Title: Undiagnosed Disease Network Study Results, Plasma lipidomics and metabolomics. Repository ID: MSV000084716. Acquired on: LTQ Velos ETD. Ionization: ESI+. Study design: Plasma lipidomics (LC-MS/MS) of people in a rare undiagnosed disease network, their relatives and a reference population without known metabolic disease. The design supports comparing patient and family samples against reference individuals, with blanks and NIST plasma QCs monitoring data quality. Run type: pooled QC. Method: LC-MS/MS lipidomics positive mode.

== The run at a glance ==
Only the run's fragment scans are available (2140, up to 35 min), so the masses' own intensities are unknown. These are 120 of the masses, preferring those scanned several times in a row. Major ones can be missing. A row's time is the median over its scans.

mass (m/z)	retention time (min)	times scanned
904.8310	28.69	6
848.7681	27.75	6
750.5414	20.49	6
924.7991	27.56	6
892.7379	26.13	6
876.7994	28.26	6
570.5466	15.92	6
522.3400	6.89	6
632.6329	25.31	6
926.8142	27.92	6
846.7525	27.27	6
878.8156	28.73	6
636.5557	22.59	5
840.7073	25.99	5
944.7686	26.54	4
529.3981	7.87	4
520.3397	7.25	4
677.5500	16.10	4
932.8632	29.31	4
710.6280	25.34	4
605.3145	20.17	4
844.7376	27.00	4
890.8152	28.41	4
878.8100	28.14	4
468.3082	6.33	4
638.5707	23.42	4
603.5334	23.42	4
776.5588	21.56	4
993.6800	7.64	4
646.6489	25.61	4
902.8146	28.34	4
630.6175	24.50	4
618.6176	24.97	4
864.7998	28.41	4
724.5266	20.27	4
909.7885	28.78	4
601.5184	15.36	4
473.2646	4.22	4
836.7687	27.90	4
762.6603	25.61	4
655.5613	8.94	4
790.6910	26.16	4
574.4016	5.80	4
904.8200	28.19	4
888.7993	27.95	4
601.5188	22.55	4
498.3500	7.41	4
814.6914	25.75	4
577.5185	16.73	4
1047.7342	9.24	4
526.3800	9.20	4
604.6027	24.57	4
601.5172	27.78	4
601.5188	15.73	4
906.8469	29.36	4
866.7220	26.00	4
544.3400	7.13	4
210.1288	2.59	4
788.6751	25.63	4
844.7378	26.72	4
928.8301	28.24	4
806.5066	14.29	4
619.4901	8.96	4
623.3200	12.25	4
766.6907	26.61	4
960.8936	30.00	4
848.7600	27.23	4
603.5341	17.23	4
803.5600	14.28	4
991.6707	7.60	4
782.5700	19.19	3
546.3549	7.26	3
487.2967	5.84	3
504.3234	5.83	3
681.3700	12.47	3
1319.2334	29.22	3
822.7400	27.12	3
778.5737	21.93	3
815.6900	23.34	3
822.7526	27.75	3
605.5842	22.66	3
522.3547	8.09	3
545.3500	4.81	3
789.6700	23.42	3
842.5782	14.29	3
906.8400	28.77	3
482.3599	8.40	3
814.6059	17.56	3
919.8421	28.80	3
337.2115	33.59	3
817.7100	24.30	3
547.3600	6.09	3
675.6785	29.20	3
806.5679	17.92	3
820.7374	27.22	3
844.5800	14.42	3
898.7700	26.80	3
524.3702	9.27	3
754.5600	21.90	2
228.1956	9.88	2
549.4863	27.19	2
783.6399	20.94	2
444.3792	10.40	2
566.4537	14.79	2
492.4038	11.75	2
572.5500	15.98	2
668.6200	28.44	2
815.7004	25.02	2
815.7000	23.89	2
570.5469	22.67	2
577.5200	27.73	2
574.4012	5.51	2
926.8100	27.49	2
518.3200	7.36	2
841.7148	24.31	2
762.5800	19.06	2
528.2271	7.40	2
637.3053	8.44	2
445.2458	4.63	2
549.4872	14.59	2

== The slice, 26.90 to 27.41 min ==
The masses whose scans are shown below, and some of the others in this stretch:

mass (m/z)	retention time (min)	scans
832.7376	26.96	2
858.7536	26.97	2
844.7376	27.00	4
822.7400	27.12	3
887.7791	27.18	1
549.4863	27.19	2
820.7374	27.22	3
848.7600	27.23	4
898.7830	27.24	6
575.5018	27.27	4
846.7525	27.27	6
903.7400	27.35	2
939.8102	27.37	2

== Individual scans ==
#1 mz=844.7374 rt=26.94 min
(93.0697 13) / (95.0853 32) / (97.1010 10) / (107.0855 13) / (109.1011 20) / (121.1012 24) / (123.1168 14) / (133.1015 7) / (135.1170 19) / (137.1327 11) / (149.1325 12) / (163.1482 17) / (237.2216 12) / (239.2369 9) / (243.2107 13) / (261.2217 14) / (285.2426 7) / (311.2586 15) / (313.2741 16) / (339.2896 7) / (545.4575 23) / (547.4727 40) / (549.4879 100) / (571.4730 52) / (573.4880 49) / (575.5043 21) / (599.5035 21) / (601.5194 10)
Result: Lipid: TG 50:4 (C53H94O6, [M+NH4]+).
Peak formulas, by exact mass:
  m/z 93.0697 C7H9+
  m/z 95.0853 C7H11+
  m/z 97.1010 C7H13+
  m/z 107.0855 C8H11+
  m/z 109.1011 C8H13+
  m/z 121.1012 C9H13+
  m/z 123.1168 C9H15+
  m/z 133.1015 C10H13+
  m/z 135.1170 C10H15+
  m/z 137.1327 C10H17+
  m/z 149.1325 C11H17+
  m/z 163.1482 C12H19+
  m/z 237.2216 C16H29O+
  m/z 239.2369 C16H31O+
  m/z 243.2107 C18H27+
  m/z 261.2217 C18H29O+
  m/z 285.2426 C17H33O3+
  m/z 311.2586 C19H35O3+
  m/z 313.2741 C19H37O3+
  m/z 339.2896 C21H39O3+
  m/z 545.4575 C35H61O4+
  m/z 547.4727 C35H63O4+
  m/z 549.4879 C35H65O4+
  m/z 571.4730 C37H63O4+
  m/z 573.4880 C37H65O4+
  m/z 575.5043 C37H67O4+
  m/z 599.5035 C39H67O4+
  m/z 601.5194 C39H69O4+

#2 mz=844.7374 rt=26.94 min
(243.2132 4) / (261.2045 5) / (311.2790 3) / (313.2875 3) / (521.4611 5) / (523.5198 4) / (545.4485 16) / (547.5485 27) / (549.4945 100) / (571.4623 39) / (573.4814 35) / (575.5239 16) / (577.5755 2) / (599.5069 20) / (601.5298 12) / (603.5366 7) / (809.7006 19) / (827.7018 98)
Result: The ion is C53H98NO6+. This scan alone may not settle the call.

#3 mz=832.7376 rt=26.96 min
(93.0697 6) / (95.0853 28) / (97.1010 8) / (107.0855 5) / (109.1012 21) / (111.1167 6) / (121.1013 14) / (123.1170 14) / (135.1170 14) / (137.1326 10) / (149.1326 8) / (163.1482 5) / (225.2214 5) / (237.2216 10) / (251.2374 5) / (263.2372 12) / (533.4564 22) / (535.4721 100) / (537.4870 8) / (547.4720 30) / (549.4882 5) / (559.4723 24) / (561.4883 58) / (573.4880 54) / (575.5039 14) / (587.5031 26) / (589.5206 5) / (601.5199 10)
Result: triacylglycerol; TG 49:3; C52H94O6; [M+NH4]+.
Peak formulas, by exact mass:
  m/z 93.0697 C7H9+
  m/z 95.0853 C7H11+
  m/z 97.1010 C7H13+
  m/z 107.0855 C8H11+
  m/z 109.1012 C8H13+
  m/z 111.1167 C8H15+
  m/z 121.1013 C9H13+
  m/z 123.1170 C9H15+
  m/z 135.1170 C10H15+
  m/z 137.1326 C10H17+
  m/z 149.1326 C11H17+
  m/z 163.1482 C12H19+
  m/z 225.2214 C15H29O+
  m/z 237.2216 C16H29O+
  m/z 251.2374 C17H31O+
  m/z 263.2372 C18H31O+
  m/z 533.4564 C34H61O4+
  m/z 535.4721 C34H63O4+
  m/z 537.4870 C34H65O4+
  m/z 547.4720 C35H63O4+
  m/z 549.4882 C35H65O4+
  m/z 559.4723 C36H63O4+
  m/z 561.4883 C36H65O4+
  m/z 573.4880 C37H65O4+
  m/z 575.5039 C37H67O4+
  m/z 587.5031 C38H67O4+
  m/z 589.5206 C38H69O4+
  m/z 601.5199 C39H69O4+

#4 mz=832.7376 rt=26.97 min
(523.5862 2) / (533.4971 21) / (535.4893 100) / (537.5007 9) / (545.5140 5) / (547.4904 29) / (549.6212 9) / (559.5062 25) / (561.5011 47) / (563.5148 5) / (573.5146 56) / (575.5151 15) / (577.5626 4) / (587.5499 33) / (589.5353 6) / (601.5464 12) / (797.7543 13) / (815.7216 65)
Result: Ion formula probably C52H98NO6+.

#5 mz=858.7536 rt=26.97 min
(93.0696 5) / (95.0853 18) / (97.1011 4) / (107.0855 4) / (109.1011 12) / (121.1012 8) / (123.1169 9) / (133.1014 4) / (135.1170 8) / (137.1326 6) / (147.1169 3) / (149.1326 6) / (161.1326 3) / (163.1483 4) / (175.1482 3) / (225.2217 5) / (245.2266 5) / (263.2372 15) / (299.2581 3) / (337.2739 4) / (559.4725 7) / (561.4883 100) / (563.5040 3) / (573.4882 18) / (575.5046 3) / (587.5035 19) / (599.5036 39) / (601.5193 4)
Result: triacylglycerol; TG 51:4; C54H96O6; [M+NH4]+.
Peak formulas, by exact mass:
  m/z 93.0696 C7H9+
  m/z 95.0853 C7H11+
  m/z 97.1011 C7H13+
  m/z 107.0855 C8H11+
  m/z 109.1011 C8H13+
  m/z 121.1012 C9H13+
  m/z 123.1169 C9H15+
  m/z 135.1170 C10H15+
  m/z 137.1326 C10H17+
  m/z 149.1326 C11H17+
  m/z 163.1483 C12H19+
  m/z 225.2217 C15H29O+
  m/z 245.2266 C18H29+
  m/z 263.2372 C18H31O+
  m/z 559.4725 C36H63O4+
  m/z 561.4883 C36H65O4+
  m/z 573.4882 C37H65O4+
  m/z 587.5035 C38H67O4+
  m/z 599.5036 C39H67O4+
  m/z 601.5193 C39H69O4+

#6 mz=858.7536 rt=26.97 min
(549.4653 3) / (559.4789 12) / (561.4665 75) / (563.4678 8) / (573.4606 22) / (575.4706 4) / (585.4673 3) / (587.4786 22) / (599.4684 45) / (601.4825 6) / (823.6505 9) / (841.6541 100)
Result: Ion formula probably C54H100NO6+. Some main peaks are unassigned, so the spectrum may be mixed.

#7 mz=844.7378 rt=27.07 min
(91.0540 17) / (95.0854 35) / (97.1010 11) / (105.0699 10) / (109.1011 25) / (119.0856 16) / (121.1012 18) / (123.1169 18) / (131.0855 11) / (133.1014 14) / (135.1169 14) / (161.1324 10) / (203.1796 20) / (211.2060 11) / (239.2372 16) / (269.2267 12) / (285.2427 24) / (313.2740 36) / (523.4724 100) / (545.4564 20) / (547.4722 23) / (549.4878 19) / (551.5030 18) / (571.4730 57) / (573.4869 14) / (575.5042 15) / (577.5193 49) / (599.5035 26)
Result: triacylglycerol; TG 50:4; C53H94O6; [M+NH4]+.
Peak formulas, by exact mass:
  m/z 91.0540 C7H7+
  m/z 95.0854 C7H11+
  m/z 97.1010 C7H13+
  m/z 105.0699 C8H9+
  m/z 109.1011 C8H13+
  m/z 119.0856 C9H11+
  m/z 121.1012 C9H13+
  m/z 123.1169 C9H15+
  m/z 131.0855 C10H11+
  m/z 133.1014 C10H13+
  m/z 135.1169 C10H15+
  m/z 161.1324 C12H17+
  m/z 203.1796 C15H23+
  m/z 211.2060 C14H27O+
  m/z 239.2372 C16H31O+
  m/z 269.2267 C20H29+
  m/z 285.2427 C17H33O3+
  m/z 313.2740 C19H37O3+
  m/z 523.4724 C33H63O4+
  m/z 545.4564 C35H61O4+
  m/z 547.4722 C35H63O4+
  m/z 549.4878 C35H65O4+
  m/z 551.5030 C35H67O4+
  m/z 571.4730 C37H63O4+
  m/z 573.4869 C37H65O4+
  m/z 575.5042 C37H67O4+
  m/z 577.5193 C37H69O4+
  m/z 599.5035 C39H67O4+

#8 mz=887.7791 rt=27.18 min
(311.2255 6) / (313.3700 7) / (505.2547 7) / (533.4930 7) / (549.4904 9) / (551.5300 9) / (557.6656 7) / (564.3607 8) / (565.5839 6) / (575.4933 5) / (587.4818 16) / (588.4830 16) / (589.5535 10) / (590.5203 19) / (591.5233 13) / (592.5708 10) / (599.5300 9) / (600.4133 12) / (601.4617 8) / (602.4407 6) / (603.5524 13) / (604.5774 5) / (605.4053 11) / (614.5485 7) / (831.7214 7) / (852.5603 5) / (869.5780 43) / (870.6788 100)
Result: Ion formula probably C55H103N2O6+. This ion alone may not settle the call. Some main peaks are unassigned, so the spectrum may be mixed.

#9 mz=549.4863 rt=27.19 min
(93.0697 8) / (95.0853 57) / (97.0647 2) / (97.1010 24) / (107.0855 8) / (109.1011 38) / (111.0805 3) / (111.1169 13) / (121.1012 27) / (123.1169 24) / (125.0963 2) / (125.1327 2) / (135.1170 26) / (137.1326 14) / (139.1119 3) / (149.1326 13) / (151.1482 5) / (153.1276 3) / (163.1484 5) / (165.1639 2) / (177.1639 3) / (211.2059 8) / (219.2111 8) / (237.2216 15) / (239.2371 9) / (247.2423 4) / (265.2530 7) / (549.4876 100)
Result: The ion is C35H65O4+. (p = 0.99). Class: Glycerolipids.
Peak formulas, by exact mass:
  m/z 93.0697 C7H9+
  m/z 95.0853 C7H11+
  m/z 97.1010 C7H13+
  m/z 107.0855 C8H11+
  m/z 109.1011 C8H13+
  m/z 111.0805 C7H11O+
  m/z 111.1169 C8H15+
  m/z 121.1012 C9H13+
  m/z 123.1169 C9H15+
  m/z 125.1327 C9H17+
  m/z 135.1170 C10H15+
  m/z 137.1326 C10H17+
  m/z 139.1119 C9H15O+
  m/z 149.1326 C11H17+
  m/z 151.1482 C11H19+
  m/z 153.1276 C10H17O+
  m/z 163.1484 C12H19+
  m/z 165.1639 C12H21+
  m/z 177.1639 C13H21+
  m/z 211.2059 C14H27O+
  m/z 219.2111 C16H27+
  m/z 237.2216 C16H29O+
  m/z 239.2371 C16H31O+
  m/z 247.2423 C18H31+
  m/z 265.2530 C18H33O+
  m/z 549.4876 precursor

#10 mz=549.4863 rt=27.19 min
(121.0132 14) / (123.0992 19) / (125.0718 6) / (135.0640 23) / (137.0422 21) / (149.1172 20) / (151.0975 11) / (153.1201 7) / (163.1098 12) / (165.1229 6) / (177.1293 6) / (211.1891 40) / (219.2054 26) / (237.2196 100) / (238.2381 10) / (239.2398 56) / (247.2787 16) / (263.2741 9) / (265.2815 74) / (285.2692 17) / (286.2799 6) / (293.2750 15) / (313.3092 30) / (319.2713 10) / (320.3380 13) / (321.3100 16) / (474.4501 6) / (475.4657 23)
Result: The ion is C35H65O4+. This scan alone may not settle the call. Some main peaks are unassigned, so the spectrum may be mixed.

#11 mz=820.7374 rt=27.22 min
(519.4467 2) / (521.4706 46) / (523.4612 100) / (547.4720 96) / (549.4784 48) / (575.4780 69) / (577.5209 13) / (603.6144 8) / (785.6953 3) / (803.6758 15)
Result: The ion is C51H98NO6+. (p = 0.97). Class: Glycerolipids.
Peak formulas, by exact mass:
  m/z 547.4720 C35H63O4+
  m/z 577.5209 C37H69O4+

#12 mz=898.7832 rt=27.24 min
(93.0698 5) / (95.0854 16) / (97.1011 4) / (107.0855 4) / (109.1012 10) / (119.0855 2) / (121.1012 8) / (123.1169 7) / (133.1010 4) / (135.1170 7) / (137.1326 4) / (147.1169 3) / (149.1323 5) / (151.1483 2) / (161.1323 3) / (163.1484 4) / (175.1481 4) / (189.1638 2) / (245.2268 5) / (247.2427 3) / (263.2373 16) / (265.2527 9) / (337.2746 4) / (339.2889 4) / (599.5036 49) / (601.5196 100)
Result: Lipid: TG 54:5 (C57H100O6, [M+NH4]+).
Peak formulas, by exact mass:
  m/z 93.0698 C7H9+
  m/z 95.0854 C7H11+
  m/z 97.1011 C7H13+
  m/z 109.1012 C8H13+
  m/z 121.1012 C9H13+
  m/z 123.1169 C9H15+
  m/z 135.1170 C10H15+
  m/z 149.1323 C11H17+
  m/z 163.1484 C12H19+
  m/z 245.2268 C18H29+
  m/z 263.2373 C18H31O+
  m/z 265.2527 C18H33O+
  m/z 337.2746 C21H37O3+
  m/z 599.5036 C39H67O4+
  m/z 601.5196 C39H69O4+

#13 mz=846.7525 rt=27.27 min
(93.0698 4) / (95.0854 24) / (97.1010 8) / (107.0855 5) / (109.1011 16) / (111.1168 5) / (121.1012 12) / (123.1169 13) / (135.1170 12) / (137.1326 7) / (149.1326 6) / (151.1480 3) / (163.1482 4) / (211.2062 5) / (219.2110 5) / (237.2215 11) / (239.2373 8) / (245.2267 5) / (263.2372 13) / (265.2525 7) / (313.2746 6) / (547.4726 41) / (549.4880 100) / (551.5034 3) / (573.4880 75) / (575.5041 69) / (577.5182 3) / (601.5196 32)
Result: Level 3: TG 50:3 | C53H96O6 | [M+NH4]+.
Peak formulas, by exact mass:
  m/z 93.0698 C7H9+
  m/z 95.0854 C7H11+
  m/z 97.1010 C7H13+
  m/z 107.0855 C8H11+
  m/z 109.1011 C8H13+
  m/z 111.1168 C8H15+
  m/z 121.1012 C9H13+
  m/z 123.1169 C9H15+
  m/z 135.1170 C10H15+
  m/z 137.1326 C10H17+
  m/z 149.1326 C11H17+
  m/z 163.1482 C12H19+
  m/z 211.2062 C14H27O+
  m/z 219.2110 C16H27+
  m/z 237.2215 C16H29O+
  m/z 239.2373 C16H31O+
  m/z 245.2267 C18H29+
  m/z 263.2372 C18H31O+
  m/z 265.2525 C18H33O+
  m/z 313.2746 C19H37O3+
  m/z 547.4726 C35H63O4+
  m/z 549.4880 C35H65O4+
  m/z 573.4880 C37H65O4+
  m/z 575.5041 C37H67O4+
  m/z 601.5196 C39H69O4+

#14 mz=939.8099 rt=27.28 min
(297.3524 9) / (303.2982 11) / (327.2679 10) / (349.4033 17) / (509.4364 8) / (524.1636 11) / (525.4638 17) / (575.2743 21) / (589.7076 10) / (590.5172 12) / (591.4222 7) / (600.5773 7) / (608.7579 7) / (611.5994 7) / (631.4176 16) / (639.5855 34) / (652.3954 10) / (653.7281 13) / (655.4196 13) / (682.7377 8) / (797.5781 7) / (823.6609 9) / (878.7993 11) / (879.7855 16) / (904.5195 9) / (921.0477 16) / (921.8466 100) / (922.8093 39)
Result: Ion formula probably C59H107N2O6+. This ion alone may not settle the call.

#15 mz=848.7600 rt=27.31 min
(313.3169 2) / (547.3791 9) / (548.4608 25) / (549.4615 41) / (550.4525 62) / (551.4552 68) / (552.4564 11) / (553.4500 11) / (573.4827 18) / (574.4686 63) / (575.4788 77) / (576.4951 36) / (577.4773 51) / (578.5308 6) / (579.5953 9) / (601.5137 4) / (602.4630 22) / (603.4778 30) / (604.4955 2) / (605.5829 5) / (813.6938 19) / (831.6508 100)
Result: The ion is C53H100NO6+. What was isolated is the M+2 isotope of that ion.

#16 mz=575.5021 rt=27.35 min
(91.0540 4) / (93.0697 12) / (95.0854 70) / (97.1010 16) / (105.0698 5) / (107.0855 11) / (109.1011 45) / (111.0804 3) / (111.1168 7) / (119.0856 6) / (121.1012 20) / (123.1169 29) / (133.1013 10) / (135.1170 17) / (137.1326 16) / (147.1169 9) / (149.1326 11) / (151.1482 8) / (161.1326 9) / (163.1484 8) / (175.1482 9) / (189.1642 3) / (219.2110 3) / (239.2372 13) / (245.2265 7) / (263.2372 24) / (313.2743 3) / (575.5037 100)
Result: The ion is C37H67O4+. (p = 0.99). Class: Glycerolipids.
Peak formulas, by exact mass:
  m/z 91.0540 C7H7+
  m/z 93.0697 C7H9+
  m/z 95.0854 C7H11+
  m/z 97.1010 C7H13+
  m/z 105.0698 C8H9+
  m/z 107.0855 C8H11+
  m/z 109.1011 C8H13+
  m/z 111.0804 C7H11O+
  m/z 111.1168 C8H15+
  m/z 119.0856 C9H11+
  m/z 121.1012 C9H13+
  m/z 123.1169 C9H15+
  m/z 133.1013 C10H13+
  m/z 135.1170 C10H15+
  m/z 137.1326 C10H17+
  m/z 147.1169 C11H15+
  m/z 149.1326 C11H17+
  m/z 151.1482 C11H19+
  m/z 161.1326 C12H17+
  m/z 163.1484 C12H19+
  m/z 175.1482 C13H19+
  m/z 189.1642 C14H21+
  m/z 219.2110 C16H27+
  m/z 239.2372 C16H31O+
  m/z 245.2265 C18H29+
  m/z 263.2372 C18H31O+
  m/z 313.2743 C19H37O3+
  m/z 575.5037 precursor

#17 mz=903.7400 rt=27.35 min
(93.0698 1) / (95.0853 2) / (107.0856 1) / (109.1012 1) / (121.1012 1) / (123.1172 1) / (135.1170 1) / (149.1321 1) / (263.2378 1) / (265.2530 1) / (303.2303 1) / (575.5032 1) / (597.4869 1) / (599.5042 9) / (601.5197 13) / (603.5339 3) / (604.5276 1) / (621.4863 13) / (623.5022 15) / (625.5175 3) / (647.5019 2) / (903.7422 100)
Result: Ion C57H100NaO6+, likely [M+Na]+ of C57H100O6; structure open. (p = 0.95). Class: Glycerolipids.
Peak formulas, by exact mass:
  m/z 95.0853 C7H11+
  m/z 109.1012 C8H13+
  m/z 121.1012 C9H13+
  m/z 123.1172 C9H15+
  m/z 135.1170 C10H15+
  m/z 263.2378 C18H31O+
  m/z 265.2530 C18H33O+
  m/z 303.2303 C18H32NaO2+
  m/z 599.5042 C39H67O4+
  m/z 601.5197 C39H69O4+
  m/z 647.5019 C41H68NaO4+
  m/z 903.7422 precursor

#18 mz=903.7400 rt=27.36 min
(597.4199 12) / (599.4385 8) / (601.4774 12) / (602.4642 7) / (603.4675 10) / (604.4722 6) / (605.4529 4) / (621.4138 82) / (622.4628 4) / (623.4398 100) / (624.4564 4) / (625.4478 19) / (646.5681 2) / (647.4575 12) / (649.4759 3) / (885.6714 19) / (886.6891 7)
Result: The ion is C57H100NaO6+. This scan alone may not settle the call.

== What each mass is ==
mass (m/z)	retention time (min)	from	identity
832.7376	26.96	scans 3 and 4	TG 49:3, C52H94O6 [M+NH4]+
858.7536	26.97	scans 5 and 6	TG 51:4, C54H96O6 [M+NH4]+
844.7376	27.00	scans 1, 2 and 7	TG 50:4, C53H94O6 [M+NH4]+
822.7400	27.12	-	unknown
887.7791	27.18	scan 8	tentatively C55H103N2O6+ (the spectrum may be mixed)
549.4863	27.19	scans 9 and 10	C35H65O4+
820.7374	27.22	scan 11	C51H98NO6+
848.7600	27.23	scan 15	perhaps an isotope peak of C53H100NO6+
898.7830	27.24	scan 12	TG 54:5, C57H100O6 [M+NH4]+
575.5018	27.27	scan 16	C37H67O4+
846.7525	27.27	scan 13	TG 50:3, C53H96O6 [M+NH4]+
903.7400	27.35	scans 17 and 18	probably C57H100O6 [M+Na]+
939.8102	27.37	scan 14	tentatively C59H107N2O6+